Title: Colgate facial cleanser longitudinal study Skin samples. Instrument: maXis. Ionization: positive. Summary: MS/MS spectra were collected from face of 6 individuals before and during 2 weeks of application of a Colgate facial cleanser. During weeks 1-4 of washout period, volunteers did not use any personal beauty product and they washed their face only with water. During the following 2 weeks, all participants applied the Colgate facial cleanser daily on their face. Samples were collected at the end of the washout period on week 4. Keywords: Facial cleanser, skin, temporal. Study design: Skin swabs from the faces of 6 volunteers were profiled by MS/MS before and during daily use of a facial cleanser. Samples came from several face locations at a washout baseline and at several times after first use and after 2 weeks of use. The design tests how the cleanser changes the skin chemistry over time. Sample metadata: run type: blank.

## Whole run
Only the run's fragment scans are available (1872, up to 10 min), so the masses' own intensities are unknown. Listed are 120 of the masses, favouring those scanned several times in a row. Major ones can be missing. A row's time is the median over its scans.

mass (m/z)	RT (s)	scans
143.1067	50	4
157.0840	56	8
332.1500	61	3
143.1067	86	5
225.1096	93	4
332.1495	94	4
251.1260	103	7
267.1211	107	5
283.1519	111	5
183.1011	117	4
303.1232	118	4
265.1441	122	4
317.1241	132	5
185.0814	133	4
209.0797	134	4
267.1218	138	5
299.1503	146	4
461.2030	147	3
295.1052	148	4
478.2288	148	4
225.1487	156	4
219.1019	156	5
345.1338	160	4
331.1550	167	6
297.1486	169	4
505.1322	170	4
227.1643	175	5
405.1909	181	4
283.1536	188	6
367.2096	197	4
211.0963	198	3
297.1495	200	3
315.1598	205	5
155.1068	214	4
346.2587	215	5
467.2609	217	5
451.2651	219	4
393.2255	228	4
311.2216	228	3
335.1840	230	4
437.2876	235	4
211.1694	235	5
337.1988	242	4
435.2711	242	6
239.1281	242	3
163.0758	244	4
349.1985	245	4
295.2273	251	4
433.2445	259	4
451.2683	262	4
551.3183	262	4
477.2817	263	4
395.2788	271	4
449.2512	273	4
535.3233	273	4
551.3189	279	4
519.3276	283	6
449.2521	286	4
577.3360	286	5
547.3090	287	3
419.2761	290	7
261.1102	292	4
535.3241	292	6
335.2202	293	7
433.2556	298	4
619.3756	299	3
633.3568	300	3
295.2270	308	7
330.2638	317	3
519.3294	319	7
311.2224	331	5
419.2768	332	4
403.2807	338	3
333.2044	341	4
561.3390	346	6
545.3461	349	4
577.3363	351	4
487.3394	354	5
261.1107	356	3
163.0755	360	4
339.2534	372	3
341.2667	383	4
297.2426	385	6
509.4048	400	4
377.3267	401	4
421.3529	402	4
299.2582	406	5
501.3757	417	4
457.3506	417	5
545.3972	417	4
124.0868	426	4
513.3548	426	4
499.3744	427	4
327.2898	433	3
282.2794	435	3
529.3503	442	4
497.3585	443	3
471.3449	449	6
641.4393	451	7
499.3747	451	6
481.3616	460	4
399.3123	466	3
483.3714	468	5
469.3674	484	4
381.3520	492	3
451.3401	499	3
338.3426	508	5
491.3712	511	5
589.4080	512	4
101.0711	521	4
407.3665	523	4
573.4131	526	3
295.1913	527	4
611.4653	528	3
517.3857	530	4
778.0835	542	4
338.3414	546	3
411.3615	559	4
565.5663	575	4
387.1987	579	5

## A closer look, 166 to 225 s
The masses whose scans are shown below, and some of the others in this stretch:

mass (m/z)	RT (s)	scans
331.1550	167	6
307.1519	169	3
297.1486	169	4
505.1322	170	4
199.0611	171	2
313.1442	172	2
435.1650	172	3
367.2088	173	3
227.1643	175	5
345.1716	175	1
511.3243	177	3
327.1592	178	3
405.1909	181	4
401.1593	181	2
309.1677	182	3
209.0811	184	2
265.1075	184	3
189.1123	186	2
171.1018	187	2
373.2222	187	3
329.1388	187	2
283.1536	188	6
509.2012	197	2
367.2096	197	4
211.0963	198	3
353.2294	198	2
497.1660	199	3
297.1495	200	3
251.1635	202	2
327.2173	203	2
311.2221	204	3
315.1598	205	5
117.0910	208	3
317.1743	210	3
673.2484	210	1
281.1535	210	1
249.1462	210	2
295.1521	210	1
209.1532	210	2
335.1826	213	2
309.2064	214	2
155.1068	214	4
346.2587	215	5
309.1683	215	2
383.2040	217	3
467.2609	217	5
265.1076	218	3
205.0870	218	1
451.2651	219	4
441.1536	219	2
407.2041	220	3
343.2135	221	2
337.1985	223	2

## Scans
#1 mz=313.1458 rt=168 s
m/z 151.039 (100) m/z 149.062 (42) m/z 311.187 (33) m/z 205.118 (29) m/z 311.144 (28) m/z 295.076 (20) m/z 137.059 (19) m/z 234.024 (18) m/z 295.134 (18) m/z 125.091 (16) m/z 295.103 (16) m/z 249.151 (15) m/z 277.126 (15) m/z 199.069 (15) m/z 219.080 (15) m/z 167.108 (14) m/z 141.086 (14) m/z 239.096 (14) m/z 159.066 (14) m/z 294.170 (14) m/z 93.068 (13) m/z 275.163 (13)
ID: Mass differences fit H2O to 295.134, 2 H2O to 277.126. Formula: undetermined. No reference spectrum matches.

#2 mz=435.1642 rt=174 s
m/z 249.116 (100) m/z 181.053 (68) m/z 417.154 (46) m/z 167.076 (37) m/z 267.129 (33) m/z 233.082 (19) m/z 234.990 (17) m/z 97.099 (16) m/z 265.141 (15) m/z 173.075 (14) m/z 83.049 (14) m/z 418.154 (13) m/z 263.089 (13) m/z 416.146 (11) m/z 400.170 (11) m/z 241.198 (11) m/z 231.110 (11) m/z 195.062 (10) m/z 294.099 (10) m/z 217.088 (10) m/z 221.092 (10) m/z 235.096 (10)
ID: Tentative composition C22H27O9+. A better scan would help confirm this.

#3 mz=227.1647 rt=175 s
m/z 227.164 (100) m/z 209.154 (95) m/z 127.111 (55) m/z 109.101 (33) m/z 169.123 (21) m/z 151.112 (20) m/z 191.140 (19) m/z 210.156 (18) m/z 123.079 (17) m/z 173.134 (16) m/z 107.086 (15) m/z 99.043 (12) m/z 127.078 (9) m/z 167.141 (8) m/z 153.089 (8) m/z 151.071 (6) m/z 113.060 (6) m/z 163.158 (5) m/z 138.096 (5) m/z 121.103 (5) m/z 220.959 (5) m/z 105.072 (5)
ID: C13H23O3+; most likely C13H22O3 as [M+H]+. No structure assigned.
Peaks:
- 227.164 precursor
- 209.154 C13H21O2+ (H2O lost)
- 169.123 C10H17O2+ (C3H6O lost)
- 151.112 C10H15O+ (C3H8O2 lost)
- 127.111 C8H15O+ (C5H8O2 lost)
- 123.079 C8H11O+ (C5H12O2 lost)
- 113.060 C6H9O2+ (C7H14O lost)
- 109.101 C8H13+ (C5H10O3 lost)
- 107.086 C8H11+ (C5H12O3 lost)
- 99.043 C5H7O2+ (C8H16O lost)

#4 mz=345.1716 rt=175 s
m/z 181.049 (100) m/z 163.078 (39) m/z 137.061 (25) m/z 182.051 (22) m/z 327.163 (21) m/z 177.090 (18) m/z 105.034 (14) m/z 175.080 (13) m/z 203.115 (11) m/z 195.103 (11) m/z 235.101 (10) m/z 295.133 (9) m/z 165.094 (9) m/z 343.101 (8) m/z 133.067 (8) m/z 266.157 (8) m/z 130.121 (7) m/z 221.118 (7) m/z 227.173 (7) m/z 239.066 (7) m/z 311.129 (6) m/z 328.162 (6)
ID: The ion is C20H25O5+. A better scan would help confirm this.

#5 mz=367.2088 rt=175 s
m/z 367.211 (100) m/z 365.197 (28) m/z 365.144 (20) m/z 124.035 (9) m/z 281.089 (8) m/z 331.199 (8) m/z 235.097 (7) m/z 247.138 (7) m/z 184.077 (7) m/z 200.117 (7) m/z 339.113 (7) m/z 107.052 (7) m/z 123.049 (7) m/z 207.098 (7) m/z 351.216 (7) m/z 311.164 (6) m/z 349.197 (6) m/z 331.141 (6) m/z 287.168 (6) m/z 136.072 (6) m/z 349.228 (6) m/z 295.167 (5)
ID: Tentative composition C18H32NaO6+. A better scan would help confirm this.

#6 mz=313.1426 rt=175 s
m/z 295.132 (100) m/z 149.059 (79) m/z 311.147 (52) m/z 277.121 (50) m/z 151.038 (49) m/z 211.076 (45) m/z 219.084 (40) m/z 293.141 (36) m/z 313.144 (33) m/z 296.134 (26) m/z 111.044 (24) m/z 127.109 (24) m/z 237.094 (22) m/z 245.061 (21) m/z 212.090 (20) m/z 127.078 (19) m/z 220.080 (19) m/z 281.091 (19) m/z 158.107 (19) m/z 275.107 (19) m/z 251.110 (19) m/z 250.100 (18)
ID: C19H21O4+; most likely C19H20O4 as [M+H]+. No structure assigned.

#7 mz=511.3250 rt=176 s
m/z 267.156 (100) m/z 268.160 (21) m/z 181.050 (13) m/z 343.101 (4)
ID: The ion is C26H48NaO8+.
Peaks:
- 181.050 C9H9O4+

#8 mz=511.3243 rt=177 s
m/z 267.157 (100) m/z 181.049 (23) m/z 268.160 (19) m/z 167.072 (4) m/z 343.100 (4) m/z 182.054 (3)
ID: The ion is C26H48NaO8+.
Peaks:
- 181.049 C9H9O4+

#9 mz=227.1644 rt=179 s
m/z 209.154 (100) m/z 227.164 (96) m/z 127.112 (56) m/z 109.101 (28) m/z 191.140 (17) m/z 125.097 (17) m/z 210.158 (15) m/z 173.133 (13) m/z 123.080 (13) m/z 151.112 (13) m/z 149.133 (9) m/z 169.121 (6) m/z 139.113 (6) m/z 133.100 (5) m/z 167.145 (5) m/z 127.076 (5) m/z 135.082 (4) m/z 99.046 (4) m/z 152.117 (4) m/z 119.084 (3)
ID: The ion is C13H23O3+.
Peaks:
- 227.164 precursor
- 209.154 C13H21O2+ (H2O lost)
- 173.133 C13H17+ (3 H2O lost)
- 169.121 C10H17O2+ (C3H6O lost)
- 151.112 C10H15O+ (C3H8O2 lost)
- 149.133 C11H17+ (C2H6O3 lost)
- 133.100 C10H13+
- 127.112 C8H15O+ (C5H8O2 lost)
- 127.076 C7H11O2+ (C6H12O lost)
- 125.097 C8H13O+ (C5H10O2 lost)
- 123.080 C8H11O+ (C5H12O2 lost)
- 109.101 C8H13+ (C5H10O3 lost)

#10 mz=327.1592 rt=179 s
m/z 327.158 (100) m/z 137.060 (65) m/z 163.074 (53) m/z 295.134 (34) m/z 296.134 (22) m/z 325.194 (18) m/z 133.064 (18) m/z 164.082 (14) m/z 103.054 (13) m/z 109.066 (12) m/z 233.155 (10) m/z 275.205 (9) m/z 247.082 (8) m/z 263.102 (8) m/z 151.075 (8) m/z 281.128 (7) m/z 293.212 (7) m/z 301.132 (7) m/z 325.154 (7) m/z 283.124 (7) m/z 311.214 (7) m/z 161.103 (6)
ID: The ion is C20H23O4+.
Candidates for C20H26O6 [M+H-2H2O]+, with the chance of each:
- 24% Secoisolariciresinol, COc1cc(CC(CO)C(CO)Cc2ccc(O)c(OC)c2)ccc1O
- 76% none of these
Peaks:
- 295.134 C19H19O3+ (CH4O lost)
- 163.074 C10H11O2+ (C10H12O2 lost)
- 151.075 C9H11O2+ (C11H12O2 lost)
- 137.060 C8H9O2+ (C12H14O2 lost)
- 133.064 C9H9O+ (C11H14O3 lost)
- 103.054 C8H7+

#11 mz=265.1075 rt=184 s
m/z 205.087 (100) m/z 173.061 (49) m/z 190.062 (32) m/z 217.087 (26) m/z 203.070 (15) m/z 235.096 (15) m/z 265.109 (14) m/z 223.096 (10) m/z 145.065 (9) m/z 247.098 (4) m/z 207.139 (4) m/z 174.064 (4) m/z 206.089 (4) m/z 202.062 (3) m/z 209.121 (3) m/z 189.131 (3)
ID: The ion is C14H17O5+.
Peaks:
- 265.109 precursor
- 235.096 C13H15O4+ (CH2O lost)
- 223.096 C12H15O4+ (C2H2O lost)
- 217.087 C13H13O3+ (CH4O2 lost)
- 205.087 C12H13O3+ (C2H4O2 lost)
- 203.070 C12H11O3+ (C2H6O2 lost)
- 173.061 C11H9O2+ (C3H8O3 lost)
- 145.065 C10H9O+ (C4H8O4 lost)

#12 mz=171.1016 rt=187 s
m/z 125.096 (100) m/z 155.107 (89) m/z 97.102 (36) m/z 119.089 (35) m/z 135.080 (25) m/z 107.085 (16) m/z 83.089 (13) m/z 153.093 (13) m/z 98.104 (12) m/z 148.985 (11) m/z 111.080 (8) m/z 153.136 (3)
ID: The ion is C9H15O3+.
Peaks:
- 135.080 C9H11O+ (2 H2O lost)
- 125.096 C8H13O+ (CH2O2 lost)
- 111.080 C7H11O+ (C2H4O2 lost)
- 107.085 C8H11+ (CH2O2 + H2O lost)
- 97.102 C7H13+ (C2H2O3 lost)

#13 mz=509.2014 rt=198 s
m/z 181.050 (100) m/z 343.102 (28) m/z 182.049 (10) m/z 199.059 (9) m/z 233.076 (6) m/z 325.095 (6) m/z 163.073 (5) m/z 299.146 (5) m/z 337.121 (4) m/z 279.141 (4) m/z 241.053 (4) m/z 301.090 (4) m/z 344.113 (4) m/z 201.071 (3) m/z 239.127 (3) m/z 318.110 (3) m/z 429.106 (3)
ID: C25H33O11+; most likely C25H32O11 as [M+H]+. No structure assigned. Likely class: Tannins.
Peaks:
- 343.102 C15H19O9+ (C10H14O2 lost)
- 199.059 C9H11O5+
- 181.050 C9H9O4+

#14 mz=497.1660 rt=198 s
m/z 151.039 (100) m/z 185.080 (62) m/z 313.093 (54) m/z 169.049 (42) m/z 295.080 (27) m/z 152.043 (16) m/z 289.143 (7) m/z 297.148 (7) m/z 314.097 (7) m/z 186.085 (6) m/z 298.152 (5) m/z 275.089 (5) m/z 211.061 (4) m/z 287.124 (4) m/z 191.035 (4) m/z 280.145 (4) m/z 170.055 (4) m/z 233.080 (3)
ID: C23H29O12+; most likely C23H28O12 as [M+H]+. No structure assigned. Likely class: Tannins.
Candidates for C23H28O12 [M+H]+, with the chance of each:
- 44% COc1cc(C(=O)OCC2OC(Oc3cc(OC)c(OC)c(OC)c3)C(O)C(O)C2O)ccc1O
- 56% none of these
Peaks:
- 313.093 C14H17O8+ (C9H12O4 lost)
- 297.148 C19H21O3+
- 295.080 C14H15O7+
- 289.143 C17H21O4+
- 275.089 C15H15O5+
- 211.061 C10H11O5+
- 185.080 C9H13O4+
- 169.049 C8H9O4+
- 151.039 C8H7O3+

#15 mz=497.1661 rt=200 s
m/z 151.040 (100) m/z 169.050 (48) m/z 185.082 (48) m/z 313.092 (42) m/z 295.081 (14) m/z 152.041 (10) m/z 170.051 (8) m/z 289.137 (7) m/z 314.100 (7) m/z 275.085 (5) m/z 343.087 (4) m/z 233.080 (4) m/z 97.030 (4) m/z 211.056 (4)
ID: C23H29O12+; most likely C23H28O12 as [M+H]+. No structure assigned. Likely class: Tannins.
Candidates for C23H28O12 [M+H]+, with the chance of each:
- 52% COc1cc(C(=O)OCC2OC(Oc3cc(OC)c(OC)c(OC)c3)C(O)C(O)C2O)ccc1O
- 48% none of these
Peaks:
- 313.092 C14H17O8+ (C9H12O4 lost)
- 295.081 C14H15O7+
- 169.050 C8H9O4+
- 151.040 C8H7O3+

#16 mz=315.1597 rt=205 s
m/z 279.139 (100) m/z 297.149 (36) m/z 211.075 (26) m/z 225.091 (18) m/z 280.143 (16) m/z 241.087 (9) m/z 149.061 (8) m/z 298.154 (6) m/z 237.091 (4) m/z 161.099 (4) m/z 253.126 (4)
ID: The ion is C19H23O4+.
Peaks:
- 297.149 C19H21O3+ (H2O lost)
- 279.139 C19H19O2+ (2 H2O lost)
- 241.087 C15H13O3+ (C4H10O lost)
- 237.091 C16H13O2+
- 225.091 C15H13O2+ (C4H10O2 lost)
- 211.075 C14H11O2+ (C5H12O2 lost)

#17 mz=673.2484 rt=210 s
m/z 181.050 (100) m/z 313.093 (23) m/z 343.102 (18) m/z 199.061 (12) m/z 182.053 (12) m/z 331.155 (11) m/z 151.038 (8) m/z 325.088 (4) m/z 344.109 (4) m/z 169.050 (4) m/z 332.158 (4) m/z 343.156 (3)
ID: Tentative composition C34H41O14+. Likely class: Tannins.
Peaks:
- 343.102 C15H19O9+
- 331.155 C19H23O5+
- 313.093 C14H17O8+
- 199.061 C9H11O5+
- 181.050 C9H9O4+
- 169.050 C8H9O4+
- 151.038 C8H7O3+

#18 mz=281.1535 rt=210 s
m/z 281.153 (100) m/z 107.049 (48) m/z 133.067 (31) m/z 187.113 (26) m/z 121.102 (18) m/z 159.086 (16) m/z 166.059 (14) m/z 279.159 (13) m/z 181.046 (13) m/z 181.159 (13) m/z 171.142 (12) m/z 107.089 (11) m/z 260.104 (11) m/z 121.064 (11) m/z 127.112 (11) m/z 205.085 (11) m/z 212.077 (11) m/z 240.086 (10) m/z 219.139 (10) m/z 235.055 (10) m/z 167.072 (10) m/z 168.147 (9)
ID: Tentative composition C19H21O2+.

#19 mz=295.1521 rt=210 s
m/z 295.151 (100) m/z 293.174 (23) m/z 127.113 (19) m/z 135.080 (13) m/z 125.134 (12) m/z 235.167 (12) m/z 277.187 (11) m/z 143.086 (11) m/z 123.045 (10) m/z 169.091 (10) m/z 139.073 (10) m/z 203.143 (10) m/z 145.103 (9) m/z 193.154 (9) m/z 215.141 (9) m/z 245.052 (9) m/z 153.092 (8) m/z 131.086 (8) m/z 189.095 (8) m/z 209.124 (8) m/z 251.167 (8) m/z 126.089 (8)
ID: Low-mass fragments fit 143.086 C11H11+, 131.086 C10H11+, 127.113 C8H15O+. Formula: undetermined. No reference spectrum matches.

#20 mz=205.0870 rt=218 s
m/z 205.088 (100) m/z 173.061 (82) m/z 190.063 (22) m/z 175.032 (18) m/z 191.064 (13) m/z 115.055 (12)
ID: Probably not a sample metabolite as such: calcium adduct ion, CaC9H18ONa+.

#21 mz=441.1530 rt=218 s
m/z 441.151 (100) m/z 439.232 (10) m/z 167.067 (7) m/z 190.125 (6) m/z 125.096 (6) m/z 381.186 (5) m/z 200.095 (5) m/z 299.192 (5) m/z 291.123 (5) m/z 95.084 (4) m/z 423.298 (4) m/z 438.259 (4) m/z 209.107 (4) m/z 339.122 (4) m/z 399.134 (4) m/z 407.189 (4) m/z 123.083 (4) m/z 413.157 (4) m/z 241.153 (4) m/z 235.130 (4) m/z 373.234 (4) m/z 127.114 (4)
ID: Tentative composition C22H26NaO8+. A better scan would help confirm this.

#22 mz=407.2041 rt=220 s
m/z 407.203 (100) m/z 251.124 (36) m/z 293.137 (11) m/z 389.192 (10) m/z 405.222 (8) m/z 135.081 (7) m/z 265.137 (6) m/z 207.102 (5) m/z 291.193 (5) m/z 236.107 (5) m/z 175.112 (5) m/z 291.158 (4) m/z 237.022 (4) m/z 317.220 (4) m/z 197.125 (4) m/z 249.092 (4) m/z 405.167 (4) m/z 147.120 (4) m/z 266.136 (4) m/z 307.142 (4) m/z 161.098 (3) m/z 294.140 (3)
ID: Tentative composition C22H31O7+. A better scan would help confirm this.

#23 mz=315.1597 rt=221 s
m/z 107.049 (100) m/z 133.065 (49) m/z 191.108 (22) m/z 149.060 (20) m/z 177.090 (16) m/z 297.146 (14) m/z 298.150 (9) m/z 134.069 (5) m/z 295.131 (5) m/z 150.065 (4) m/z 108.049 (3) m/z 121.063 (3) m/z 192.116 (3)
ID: Likely Platyphyllonol, O=C(CCc1ccc(O)cc1)CC(O)CCc1ccc(O)cc1 or a close isomer (C19H22O4, [M+H]+). Likely class: Diarylheptanoids.
Candidates for C19H22O4 [M+H]+, with the chance of each:
- 35% Platyphyllonol, O=C(CCc1ccc(O)cc1)CC(O)CCc1ccc(O)cc1
- 65% none of these
Peaks:
- 177.090 C11H13O2+ (C8H10O2 lost)
- 149.060 C9H9O2+ (C10H14O2 lost)
- 133.065 C9H9O+ (C10H14O3 lost)
- 107.049 C7H7O+

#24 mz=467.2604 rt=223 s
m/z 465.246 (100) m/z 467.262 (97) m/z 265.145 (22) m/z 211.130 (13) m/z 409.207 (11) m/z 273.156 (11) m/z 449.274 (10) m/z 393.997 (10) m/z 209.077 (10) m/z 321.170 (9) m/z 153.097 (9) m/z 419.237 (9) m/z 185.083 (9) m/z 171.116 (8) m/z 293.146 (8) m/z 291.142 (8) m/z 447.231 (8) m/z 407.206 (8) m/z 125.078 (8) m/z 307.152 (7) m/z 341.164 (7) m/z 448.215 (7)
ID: Low-mass fragments fit 171.116 C13H15+. Formula: undetermined. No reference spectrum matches.

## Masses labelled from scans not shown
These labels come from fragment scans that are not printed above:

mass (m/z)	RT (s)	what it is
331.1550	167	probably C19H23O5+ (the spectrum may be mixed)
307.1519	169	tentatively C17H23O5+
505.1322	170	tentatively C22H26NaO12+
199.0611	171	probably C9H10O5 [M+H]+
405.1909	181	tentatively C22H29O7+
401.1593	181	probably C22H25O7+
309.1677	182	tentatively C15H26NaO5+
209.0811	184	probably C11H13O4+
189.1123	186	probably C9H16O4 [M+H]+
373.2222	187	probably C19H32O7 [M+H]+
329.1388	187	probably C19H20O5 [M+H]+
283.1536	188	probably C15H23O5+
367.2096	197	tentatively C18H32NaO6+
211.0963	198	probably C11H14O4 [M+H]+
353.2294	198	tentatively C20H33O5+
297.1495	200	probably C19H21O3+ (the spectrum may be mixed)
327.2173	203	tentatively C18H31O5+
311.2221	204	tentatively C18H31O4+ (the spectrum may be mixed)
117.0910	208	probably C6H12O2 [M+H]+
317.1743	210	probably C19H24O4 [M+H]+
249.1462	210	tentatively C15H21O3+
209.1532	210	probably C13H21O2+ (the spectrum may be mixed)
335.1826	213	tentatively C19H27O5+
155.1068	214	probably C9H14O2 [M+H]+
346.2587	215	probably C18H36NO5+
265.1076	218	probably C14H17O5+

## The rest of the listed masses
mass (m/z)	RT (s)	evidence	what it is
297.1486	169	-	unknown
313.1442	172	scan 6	probably C19H20O4 [M+H]+
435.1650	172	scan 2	tentatively C22H27O9+
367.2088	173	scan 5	tentatively C18H32NaO6+
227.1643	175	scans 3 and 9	probably C13H22O3 [M+H]+
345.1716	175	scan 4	probably C20H25O5+
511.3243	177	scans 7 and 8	C26H48NaO8+
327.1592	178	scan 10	C20H23O4+
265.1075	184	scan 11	C14H17O5+
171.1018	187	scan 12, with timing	probably [M+H-H2O]+ of the molecule that gives 189.1123 (C9H16O4)
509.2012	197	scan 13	probably C25H32O11 [M+H]+
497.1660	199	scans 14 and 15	probably C23H28O12 [M+H]+
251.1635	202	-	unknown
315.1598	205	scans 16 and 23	likely Platyphyllonol or an isomer, C19H22O4 [M+H]+
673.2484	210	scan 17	tentatively C34H41O14+
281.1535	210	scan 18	tentatively C19H21O2+
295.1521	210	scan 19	unknown
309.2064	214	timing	probably [2M+H]+ of the molecule that gives 155.1068 (C9H14O2)
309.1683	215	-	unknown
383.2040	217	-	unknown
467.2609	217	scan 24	unknown
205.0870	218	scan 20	probably a calcium adduct ion
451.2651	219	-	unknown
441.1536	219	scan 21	tentatively C22H26NaO8+
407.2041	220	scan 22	tentatively C22H31O7+
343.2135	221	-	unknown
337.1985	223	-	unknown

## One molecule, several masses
- At 186 s, 2 masses probably come from one molecule, C9H16O4: 189.1123 [M+H]+ and 171.1018 [M+H-H2O]+.
- At 214 s, 2 masses probably come from one molecule, C9H14O2: 155.1068 [M+H]+ and 309.2064 [2M+H]+.